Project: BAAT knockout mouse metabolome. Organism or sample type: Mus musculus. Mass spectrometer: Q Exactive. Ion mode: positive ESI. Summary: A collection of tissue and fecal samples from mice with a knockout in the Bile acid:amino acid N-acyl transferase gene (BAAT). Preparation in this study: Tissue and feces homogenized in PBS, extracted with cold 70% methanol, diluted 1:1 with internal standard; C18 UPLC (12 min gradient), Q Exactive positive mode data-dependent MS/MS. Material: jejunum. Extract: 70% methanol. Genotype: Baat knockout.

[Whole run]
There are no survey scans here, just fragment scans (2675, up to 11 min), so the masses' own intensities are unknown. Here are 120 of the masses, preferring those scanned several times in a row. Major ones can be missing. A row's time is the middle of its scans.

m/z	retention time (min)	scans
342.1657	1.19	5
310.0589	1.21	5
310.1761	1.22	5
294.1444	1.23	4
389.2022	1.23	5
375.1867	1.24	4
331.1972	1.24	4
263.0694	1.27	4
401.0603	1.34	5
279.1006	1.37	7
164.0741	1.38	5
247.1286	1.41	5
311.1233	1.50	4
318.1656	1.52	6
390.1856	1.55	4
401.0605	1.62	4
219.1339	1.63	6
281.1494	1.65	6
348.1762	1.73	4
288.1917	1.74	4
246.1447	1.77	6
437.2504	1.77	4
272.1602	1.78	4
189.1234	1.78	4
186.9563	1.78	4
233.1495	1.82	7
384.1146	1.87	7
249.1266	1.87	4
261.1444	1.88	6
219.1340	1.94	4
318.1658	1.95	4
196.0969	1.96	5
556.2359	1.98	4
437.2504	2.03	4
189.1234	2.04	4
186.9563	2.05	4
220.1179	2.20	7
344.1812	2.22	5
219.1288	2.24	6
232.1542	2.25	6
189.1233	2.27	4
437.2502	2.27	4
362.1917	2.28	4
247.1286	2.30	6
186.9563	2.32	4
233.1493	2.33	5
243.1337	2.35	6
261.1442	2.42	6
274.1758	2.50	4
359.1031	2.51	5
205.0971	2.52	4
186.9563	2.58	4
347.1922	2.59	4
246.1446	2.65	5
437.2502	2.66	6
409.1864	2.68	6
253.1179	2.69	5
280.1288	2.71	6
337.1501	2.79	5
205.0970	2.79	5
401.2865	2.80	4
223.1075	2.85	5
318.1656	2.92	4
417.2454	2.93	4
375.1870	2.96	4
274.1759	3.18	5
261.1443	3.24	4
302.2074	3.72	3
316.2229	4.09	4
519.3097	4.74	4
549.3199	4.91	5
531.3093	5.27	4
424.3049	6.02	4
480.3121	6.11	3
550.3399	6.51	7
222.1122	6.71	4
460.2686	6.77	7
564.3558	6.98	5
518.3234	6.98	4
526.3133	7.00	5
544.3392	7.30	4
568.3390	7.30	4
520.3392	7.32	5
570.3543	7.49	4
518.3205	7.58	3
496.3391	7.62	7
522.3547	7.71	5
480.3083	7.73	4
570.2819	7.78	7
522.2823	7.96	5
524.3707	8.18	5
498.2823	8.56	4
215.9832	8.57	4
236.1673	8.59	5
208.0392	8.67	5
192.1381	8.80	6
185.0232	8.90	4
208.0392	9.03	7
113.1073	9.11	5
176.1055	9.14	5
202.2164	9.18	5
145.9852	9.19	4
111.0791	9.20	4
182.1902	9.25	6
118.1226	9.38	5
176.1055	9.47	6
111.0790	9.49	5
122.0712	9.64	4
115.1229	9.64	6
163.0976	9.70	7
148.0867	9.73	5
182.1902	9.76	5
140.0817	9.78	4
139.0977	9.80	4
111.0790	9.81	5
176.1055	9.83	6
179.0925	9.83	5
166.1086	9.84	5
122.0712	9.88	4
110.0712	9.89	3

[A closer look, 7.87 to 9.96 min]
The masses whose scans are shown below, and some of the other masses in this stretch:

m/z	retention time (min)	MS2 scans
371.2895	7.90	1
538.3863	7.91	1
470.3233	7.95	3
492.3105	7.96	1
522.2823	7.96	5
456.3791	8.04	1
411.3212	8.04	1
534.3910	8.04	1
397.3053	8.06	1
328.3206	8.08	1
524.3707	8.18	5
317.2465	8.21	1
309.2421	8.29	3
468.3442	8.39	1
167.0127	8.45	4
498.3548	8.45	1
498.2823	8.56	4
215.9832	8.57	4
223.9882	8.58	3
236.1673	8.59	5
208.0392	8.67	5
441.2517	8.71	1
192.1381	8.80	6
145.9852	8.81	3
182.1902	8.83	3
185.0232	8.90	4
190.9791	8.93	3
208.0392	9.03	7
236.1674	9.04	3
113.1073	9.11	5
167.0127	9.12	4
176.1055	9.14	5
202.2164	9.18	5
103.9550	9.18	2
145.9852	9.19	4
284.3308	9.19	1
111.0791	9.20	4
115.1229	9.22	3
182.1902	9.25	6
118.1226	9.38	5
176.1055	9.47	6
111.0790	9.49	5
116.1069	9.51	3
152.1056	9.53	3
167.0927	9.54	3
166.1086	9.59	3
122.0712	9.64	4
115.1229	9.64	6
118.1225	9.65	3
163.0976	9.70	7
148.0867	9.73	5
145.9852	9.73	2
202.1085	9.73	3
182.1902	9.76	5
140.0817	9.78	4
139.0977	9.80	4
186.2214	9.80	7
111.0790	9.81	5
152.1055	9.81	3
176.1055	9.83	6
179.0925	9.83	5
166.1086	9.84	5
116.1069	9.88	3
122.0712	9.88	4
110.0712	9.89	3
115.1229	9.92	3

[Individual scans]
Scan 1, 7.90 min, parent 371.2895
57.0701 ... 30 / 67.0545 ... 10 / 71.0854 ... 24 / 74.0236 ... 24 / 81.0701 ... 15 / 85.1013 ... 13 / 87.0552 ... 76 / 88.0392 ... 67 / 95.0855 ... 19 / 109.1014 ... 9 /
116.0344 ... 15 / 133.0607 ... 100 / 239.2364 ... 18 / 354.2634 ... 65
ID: Level 2: C20H38N2O4 | [M+H]+ | CCCCCCCCCCCCCCCC(=O)NC(CC(N)=O)C(=O)O The spectrum does not place double bonds or branches.
Annotated peaks: 57.0701 C4H9+; 67.0545 C5H7+; 71.0854 C5H11+; 74.0236 C2H4NO2+; 81.0701 C6H9+; 85.1013 C6H13+; 87.0552 C3H7N2O+; 88.0392 C3H6NO2+; 95.0855 C7H11+; 109.1014 C8H13+; 116.0344 C4H6NO3+; 133.0607 C4H9N2O3+

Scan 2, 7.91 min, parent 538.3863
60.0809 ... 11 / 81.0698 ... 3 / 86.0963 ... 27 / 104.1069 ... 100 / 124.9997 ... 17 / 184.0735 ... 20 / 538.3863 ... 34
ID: Tentatively the lipid LPC 19:0 (C27H56NO7P, [M+H]+).
Annotated peaks: 60.0809 C3H10N+; 86.0963 C5H12N+; 104.1069 C5H14NO+; 124.9997 C2H6O4P+; 184.0735 C5H15NO4P+; 538.3863 precursor

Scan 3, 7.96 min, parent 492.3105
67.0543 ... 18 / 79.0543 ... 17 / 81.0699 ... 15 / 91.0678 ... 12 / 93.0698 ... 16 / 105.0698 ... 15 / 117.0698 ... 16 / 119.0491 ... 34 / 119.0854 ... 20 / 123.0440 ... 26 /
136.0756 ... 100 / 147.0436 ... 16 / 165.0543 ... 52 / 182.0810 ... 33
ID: [M+H]+ of C31H41NO4. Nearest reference: FA 22:6 amide of tyrosine; the fit is partial. Double-bond position and branching are not determined. Compound class: N-acyl amide.
Annotated peaks: 67.0543 C5H7+; 79.0543 C6H7+; 81.0699 C6H9+; 93.0698 C7H9+; 105.0698 C8H9+; 117.0698 C9H9+; 119.0491 C8H7O+; 119.0854 C9H11+; 123.0440 C7H7O2+; 136.0756 C8H10NO+; 147.0436 C9H7O2+; 165.0543 C9H9O3+; 182.0810 C9H12NO3+

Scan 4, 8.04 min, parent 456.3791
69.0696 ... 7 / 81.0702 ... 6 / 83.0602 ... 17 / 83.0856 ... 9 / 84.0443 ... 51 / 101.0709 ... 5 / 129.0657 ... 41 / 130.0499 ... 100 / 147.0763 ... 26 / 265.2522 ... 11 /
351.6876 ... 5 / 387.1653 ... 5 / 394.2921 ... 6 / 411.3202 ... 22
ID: C25H50N3O4+; most likely C25H46N2O4 as [M+NH4]+. No structure assigned. Class: Carboxylic acids and derivatives.
Annotated peaks: 69.0696 C5H9+; 81.0702 C6H9+; 83.0602 C4H7N2+; 83.0856 C6H11+; 84.0443 C4H6NO+; 101.0709 C4H9N2O+; 129.0657 C5H9N2O2+; 130.0499 C5H8NO3+; 147.0763 C5H11N2O3+; 265.2522 C18H33O+ loss of C7H17N3O3; 411.3202 C23H43N2O4+ loss of C2H7N

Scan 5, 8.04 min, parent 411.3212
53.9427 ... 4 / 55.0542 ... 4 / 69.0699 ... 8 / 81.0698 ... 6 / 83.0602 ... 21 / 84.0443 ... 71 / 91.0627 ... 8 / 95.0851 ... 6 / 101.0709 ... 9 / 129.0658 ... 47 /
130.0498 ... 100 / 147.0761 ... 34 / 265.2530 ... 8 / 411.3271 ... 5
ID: Composition C23H43N2O4+; not identified further. Class: Carboxylic acids and derivatives.
Annotated peaks: 55.0542 C4H7+; 69.0699 C5H9+; 81.0698 C6H9+; 83.0602 C4H7N2+; 84.0443 C4H6NO+; 95.0851 C7H11+; 101.0709 C4H9N2O+; 129.0658 C5H9N2O2+; 130.0498 C5H8NO3+; 147.0761 C5H11N2O3+; 265.2530 C18H33O+ loss of C5H10N2O3

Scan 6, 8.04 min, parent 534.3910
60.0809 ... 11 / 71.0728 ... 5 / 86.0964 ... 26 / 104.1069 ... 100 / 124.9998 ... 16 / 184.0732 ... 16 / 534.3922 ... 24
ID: Composition C28H57NO6P+; not identified further.
Annotated peaks: 60.0809 C3H10N+; 86.0964 C5H12N+; 104.1069 C5H14NO+; 124.9998 C2H6O4P+; 184.0732 C5H15NO4P+; 534.3922 precursor

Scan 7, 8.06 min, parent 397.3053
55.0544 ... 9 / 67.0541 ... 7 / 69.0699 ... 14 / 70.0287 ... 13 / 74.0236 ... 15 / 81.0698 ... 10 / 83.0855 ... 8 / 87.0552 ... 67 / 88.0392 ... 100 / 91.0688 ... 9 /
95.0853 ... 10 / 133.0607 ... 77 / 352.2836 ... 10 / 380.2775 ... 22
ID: C22H40N2O4, seen as [M+H]+: FA 18:1 amide of asparagine. Compound class: N-acyl amide.
Annotated peaks: 55.0544 C4H7+; 67.0541 C5H7+; 69.0699 C5H9+; 70.0287 C3H4NO+; 74.0236 C2H4NO2+; 81.0698 C6H9+; 83.0855 C6H11+; 87.0552 C3H7N2O+; 88.0392 C3H6NO2+; 95.0853 C7H11+; 133.0607 C4H9N2O3+

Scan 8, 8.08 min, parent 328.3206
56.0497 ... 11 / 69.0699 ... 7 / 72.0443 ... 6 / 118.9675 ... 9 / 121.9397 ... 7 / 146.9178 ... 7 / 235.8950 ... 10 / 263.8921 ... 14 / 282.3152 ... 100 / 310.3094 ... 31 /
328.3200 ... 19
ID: C20H42NO2+; most likely C20H41NO2 as [M+H]+. No structure assigned.
Annotated peaks: 56.0497 C3H6N+; 69.0699 C5H9+; 72.0443 C3H6NO+; 282.3152 C19H40N+ loss of CH2O2; 310.3094 C20H40NO+ loss of H2O; 328.3200 precursor

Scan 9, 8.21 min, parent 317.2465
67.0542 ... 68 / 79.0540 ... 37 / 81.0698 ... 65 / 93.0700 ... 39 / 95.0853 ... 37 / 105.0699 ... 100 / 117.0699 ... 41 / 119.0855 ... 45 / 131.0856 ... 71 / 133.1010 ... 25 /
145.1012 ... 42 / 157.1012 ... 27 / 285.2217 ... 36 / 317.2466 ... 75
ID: Composition C21H33O2+; not identified further.
Annotated peaks: 67.0542 C5H7+; 79.0540 C6H7+; 81.0698 C6H9+; 93.0700 C7H9+; 95.0853 C7H11+; 105.0699 C8H9+; 117.0699 C9H9+; 119.0855 C9H11+ loss of C12H22O2; 131.0856 C10H11+ loss of C11H22O2; 133.1010 C10H13+ loss of C11H20O2; 145.1012 C11H13+ loss of C10H20O2; 157.1012 C12H13+ loss of C9H20O2; 285.2217 C20H29O+ loss of CH4O; 317.2466 precursor

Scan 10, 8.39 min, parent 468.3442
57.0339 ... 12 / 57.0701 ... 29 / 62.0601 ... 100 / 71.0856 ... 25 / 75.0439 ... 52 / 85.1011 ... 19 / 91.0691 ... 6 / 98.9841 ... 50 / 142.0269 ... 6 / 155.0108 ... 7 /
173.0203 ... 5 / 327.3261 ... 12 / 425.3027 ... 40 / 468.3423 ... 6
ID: Tentatively the lipid LPE O-18:0 (C23H50NO6P, [M+H]+).
Annotated peaks: 57.0339 C3H5O+; 57.0701 C4H9+; 62.0601 C2H8NO+; 71.0856 C5H11+; 75.0439 C3H7O2+; 85.1011 C6H13+; 98.9841 H4O4P+; 142.0269 C2H9NO4P+; 155.0108 C3H8O5P+; 173.0203 C3H10O6P+; 327.3261 C21H43O2+ loss of C2H8NO4P; 425.3027 C21H46O6P+ loss of C2H5N; 468.3423 precursor

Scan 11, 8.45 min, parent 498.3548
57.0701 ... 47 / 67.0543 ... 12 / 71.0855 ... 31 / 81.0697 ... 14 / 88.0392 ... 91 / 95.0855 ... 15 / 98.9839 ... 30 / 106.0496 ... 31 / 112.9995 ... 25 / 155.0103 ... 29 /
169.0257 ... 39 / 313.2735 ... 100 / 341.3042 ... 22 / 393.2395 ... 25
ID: Ion formula probably C24H53NO7P+. This ion alone may not settle the call.
Annotated peaks: 57.0701 C4H9+; 67.0543 C5H7+; 71.0855 C5H11+; 81.0697 C6H9+; 88.0392 C3H6NO2+; 95.0855 C7H11+; 98.9839 H4O4P+; 106.0496 C3H8NO3+; 112.9995 CH6O4P+; 155.0103 C3H8O5P+; 169.0257 C4H10O5P+; 313.2735 C19H37O3+; 341.3042 C21H41O3+

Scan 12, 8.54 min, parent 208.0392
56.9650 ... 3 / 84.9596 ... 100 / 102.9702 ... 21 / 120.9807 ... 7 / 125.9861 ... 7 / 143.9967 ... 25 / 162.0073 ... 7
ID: Reads as calcium adduct ion (CaC7H10N3O2+).

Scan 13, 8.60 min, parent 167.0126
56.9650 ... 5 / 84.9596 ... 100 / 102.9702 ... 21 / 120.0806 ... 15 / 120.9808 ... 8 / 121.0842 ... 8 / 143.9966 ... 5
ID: Reads as calcium adduct ion (CaC5H7N2O2+).

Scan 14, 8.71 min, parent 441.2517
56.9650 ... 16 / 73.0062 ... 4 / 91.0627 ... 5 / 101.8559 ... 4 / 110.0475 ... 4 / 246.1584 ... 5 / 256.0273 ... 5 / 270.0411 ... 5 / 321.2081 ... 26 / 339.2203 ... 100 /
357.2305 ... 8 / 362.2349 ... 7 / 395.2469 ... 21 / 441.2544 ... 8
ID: Neutral losses: CH2O2 to 395.2469. Ranked ion formulas (unconfirmed): C29H33N2O2+, score 0.16.

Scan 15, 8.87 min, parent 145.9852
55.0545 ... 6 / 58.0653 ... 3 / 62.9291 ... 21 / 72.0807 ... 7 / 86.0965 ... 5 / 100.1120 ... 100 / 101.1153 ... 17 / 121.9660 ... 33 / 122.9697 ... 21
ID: No confident match or formula.

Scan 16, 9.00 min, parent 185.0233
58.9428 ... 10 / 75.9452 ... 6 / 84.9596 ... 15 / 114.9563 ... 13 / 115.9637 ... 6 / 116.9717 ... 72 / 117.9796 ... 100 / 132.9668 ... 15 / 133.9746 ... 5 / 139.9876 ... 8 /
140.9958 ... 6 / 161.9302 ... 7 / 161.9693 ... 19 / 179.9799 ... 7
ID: Reads as inorganic or metal-containing ion.

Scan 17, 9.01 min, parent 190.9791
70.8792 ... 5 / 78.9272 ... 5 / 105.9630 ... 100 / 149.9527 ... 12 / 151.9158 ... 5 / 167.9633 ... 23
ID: Reads as inorganic or metal-containing ion.

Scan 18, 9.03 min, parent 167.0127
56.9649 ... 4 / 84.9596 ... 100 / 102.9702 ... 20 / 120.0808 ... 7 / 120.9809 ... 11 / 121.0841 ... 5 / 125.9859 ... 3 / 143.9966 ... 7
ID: Reads as calcium adduct ion (CaC5H7N2O2+).

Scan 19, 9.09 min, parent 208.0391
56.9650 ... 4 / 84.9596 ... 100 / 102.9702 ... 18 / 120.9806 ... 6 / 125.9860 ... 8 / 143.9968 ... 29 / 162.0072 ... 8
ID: Reads as calcium adduct ion (CaC7H10N3O2+).

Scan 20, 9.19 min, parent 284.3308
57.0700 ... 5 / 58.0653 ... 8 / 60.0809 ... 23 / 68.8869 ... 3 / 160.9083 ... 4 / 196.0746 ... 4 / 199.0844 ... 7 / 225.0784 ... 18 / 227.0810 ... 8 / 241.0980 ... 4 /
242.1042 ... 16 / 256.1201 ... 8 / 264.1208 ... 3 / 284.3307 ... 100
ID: Composition C19H42N+; not identified further.

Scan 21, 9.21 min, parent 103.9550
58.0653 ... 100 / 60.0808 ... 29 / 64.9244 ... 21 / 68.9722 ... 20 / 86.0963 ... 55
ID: No annotation.

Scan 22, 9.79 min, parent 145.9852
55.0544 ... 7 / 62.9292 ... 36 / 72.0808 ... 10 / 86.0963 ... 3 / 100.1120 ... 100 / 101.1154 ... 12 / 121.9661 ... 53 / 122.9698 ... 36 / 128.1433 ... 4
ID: Unassigned.

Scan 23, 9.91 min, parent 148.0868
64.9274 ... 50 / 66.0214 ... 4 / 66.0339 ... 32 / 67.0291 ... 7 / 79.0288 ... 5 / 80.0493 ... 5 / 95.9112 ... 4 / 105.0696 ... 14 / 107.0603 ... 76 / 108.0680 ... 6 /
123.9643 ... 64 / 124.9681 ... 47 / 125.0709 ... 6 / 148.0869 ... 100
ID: Composition C8H10N3+; not identified further.

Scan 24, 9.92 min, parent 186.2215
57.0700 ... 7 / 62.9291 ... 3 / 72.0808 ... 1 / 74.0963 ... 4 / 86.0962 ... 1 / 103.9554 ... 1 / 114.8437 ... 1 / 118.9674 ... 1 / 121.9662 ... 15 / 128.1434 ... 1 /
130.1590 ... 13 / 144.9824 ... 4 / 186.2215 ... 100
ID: Composition C12H28N+; not identified further. Class: Organonitrogen compounds.
Annotated peaks: 57.0700 C4H9+ loss of C8H19N; 72.0808 C4H10N+ loss of C8H18; 74.0963 C4H12N+ loss of C8H16; 86.0962 C5H12N+ loss of C7H16; 128.1434 C8H18N+ loss of C4H10; 130.1590 C8H20N+ loss of C4H8; 186.2215 precursor

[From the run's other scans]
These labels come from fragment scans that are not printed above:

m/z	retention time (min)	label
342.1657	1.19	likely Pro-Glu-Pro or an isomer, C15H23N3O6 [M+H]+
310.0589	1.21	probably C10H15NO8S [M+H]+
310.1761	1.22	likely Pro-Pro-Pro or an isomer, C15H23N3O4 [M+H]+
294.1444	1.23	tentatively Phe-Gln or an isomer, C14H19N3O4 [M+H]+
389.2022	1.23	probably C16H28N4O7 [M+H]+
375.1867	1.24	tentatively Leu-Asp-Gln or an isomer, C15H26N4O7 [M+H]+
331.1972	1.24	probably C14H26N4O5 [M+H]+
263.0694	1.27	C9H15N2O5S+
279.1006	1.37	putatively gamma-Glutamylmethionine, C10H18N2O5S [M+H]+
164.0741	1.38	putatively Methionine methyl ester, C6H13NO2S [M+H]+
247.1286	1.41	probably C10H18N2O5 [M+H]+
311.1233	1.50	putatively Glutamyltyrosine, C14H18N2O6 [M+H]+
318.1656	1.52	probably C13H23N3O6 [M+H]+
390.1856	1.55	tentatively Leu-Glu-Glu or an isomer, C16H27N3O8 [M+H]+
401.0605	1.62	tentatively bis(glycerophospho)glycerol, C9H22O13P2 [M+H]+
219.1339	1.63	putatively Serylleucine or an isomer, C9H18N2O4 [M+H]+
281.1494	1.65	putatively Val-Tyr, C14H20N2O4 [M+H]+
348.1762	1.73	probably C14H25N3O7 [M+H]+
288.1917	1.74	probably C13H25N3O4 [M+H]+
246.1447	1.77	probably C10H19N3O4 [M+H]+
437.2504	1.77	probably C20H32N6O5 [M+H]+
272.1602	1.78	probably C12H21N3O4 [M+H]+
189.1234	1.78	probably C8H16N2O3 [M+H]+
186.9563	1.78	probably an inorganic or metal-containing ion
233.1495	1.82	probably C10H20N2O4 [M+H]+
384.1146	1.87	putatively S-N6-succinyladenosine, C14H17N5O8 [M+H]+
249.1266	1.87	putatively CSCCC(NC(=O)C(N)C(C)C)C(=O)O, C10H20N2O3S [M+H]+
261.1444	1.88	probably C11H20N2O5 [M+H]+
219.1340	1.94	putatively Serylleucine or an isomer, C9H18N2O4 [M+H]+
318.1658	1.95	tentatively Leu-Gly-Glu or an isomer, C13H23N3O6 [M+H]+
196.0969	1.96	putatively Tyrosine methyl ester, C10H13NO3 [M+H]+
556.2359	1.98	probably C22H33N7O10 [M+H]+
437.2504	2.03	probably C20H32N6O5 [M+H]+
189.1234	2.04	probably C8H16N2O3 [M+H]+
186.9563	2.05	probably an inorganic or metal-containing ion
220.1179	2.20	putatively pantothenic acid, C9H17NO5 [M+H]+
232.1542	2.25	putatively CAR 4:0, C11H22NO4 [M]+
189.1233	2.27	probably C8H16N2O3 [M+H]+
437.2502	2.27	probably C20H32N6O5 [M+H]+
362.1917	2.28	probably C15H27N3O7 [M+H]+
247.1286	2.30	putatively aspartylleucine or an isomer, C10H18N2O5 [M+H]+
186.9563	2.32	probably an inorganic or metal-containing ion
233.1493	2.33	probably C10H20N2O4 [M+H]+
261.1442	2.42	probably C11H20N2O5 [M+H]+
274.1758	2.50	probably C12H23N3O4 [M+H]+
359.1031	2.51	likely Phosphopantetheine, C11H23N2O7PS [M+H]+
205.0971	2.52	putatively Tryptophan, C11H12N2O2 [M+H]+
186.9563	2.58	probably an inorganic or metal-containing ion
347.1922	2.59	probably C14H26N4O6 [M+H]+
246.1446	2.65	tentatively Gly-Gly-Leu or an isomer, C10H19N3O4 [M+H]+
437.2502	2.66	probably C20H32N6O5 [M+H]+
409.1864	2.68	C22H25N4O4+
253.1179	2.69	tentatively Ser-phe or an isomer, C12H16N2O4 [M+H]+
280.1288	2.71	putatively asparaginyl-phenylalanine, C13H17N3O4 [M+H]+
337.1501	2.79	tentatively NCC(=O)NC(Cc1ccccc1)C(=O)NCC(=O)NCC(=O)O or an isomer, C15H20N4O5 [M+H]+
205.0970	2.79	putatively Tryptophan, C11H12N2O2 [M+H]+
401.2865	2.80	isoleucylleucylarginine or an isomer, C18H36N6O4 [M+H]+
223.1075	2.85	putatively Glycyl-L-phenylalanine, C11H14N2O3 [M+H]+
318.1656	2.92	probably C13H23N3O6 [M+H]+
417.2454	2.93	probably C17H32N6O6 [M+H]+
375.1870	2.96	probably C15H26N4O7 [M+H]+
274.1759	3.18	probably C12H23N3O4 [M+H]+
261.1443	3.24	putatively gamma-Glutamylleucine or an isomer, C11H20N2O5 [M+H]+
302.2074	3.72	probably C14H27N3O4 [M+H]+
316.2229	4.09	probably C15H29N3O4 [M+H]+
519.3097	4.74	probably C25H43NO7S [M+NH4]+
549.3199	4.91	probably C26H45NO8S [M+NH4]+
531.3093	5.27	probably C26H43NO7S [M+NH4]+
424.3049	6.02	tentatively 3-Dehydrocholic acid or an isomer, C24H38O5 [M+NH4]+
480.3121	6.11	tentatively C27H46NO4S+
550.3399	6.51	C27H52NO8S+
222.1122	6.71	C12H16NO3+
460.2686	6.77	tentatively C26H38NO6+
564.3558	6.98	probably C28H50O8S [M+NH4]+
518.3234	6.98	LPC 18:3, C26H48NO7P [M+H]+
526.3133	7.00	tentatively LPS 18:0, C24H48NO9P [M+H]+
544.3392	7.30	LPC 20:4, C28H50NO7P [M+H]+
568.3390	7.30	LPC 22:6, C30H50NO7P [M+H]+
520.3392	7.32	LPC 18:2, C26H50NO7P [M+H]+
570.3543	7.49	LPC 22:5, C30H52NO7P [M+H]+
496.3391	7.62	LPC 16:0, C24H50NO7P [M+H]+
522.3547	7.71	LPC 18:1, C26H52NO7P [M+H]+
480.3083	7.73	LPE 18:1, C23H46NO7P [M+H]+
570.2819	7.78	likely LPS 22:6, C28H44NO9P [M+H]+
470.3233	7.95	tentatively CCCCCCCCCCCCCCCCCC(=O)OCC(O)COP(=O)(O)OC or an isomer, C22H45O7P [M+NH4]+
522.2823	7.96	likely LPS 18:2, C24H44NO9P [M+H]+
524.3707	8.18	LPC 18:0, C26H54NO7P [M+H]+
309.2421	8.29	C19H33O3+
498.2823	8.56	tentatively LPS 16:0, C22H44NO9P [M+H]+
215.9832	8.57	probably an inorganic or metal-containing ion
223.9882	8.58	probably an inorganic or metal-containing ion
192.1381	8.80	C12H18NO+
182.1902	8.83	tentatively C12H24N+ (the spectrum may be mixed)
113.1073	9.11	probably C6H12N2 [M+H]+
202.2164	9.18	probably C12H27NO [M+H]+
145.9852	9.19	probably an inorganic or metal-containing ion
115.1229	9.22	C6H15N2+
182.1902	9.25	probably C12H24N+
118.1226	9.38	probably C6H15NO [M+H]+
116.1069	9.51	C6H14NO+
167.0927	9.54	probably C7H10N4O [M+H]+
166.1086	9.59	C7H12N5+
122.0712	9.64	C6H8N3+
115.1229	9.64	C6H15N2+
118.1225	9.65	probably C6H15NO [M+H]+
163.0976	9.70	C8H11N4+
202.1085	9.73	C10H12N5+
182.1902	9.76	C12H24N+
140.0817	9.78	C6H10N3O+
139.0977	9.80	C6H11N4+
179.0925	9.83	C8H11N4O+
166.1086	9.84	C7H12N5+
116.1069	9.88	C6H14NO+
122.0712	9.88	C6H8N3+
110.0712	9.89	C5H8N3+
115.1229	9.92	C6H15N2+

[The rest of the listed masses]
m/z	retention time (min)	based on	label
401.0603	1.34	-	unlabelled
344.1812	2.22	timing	probably [M+H-H2O]+ of the molecule that gives 362.1917 (C15H27N3O7)
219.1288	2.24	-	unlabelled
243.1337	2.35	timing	probably [M+H-H2O]+ of the molecule that gives 261.1442 (C11H20N2O5)
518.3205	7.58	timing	probably [M+Na]+ of the molecule that gives 496.3391 (LPC 16:0)
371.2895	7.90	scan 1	putatively CCCCCCCCCCCCCCCC(=O)NC(CC(N)=O)C(=O)O or an isomer, C20H38N2O4 [M+H]+
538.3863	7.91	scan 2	tentatively LPC 19:0, C27H56NO7P [M+H]+
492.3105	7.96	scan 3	tentatively FA 22:6 amide of tyrosine or an isomer, C31H41NO4 [M+H]+
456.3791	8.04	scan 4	probably C25H46N2O4 [M+NH4]+
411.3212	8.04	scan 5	C23H43N2O4+
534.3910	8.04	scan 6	C28H57NO6P+
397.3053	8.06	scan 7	putatively FA 18:1 amide of asparagine, C22H40N2O4 [M+H]+
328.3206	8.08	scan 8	probably C20H41NO2 [M+H]+
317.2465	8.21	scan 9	C21H33O2+
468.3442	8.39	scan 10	tentatively LPE O-18:0, C23H50NO6P [M+H]+
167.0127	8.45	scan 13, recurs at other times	probably a calcium adduct ion (perhaps background, or a peak's tail)
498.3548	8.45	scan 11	tentatively C24H53NO7P+
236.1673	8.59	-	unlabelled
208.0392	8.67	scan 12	probably a calcium adduct ion
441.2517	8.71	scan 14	unlabelled
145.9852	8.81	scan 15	unlabelled
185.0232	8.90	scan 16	probably an inorganic or metal-containing ion
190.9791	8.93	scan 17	probably an inorganic or metal-containing ion
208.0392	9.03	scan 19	probably a calcium adduct ion
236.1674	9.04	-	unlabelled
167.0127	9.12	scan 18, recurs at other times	probably a calcium adduct ion (perhaps background, or a peak's tail)
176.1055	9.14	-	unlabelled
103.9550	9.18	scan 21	unlabelled
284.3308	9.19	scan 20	probably C19H42N+
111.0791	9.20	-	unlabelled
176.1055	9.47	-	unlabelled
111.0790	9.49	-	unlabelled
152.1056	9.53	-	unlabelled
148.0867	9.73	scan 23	probably C8H10N3+
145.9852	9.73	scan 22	unlabelled
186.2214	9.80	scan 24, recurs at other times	C12H28N+ (perhaps background, or a peak's tail)
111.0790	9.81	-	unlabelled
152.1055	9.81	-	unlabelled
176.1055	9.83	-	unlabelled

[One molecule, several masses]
- At 2.28 min, 2 masses probably come from one molecule, C15H27N3O7: 362.1917 [M+H]+ and 344.1812 [M+H-H2O]+.
- At 2.42 min, 2 masses probably come from one molecule, C11H20N2O5: 261.1442 [M+H]+ and 243.1337 [M+H-H2O]+.
- At 7.62 min, 2 masses probably come from one molecule, LPC 16:0 (C24H50NO7P): 496.3391 [M+H]+ and 518.3205 [M+Na]+.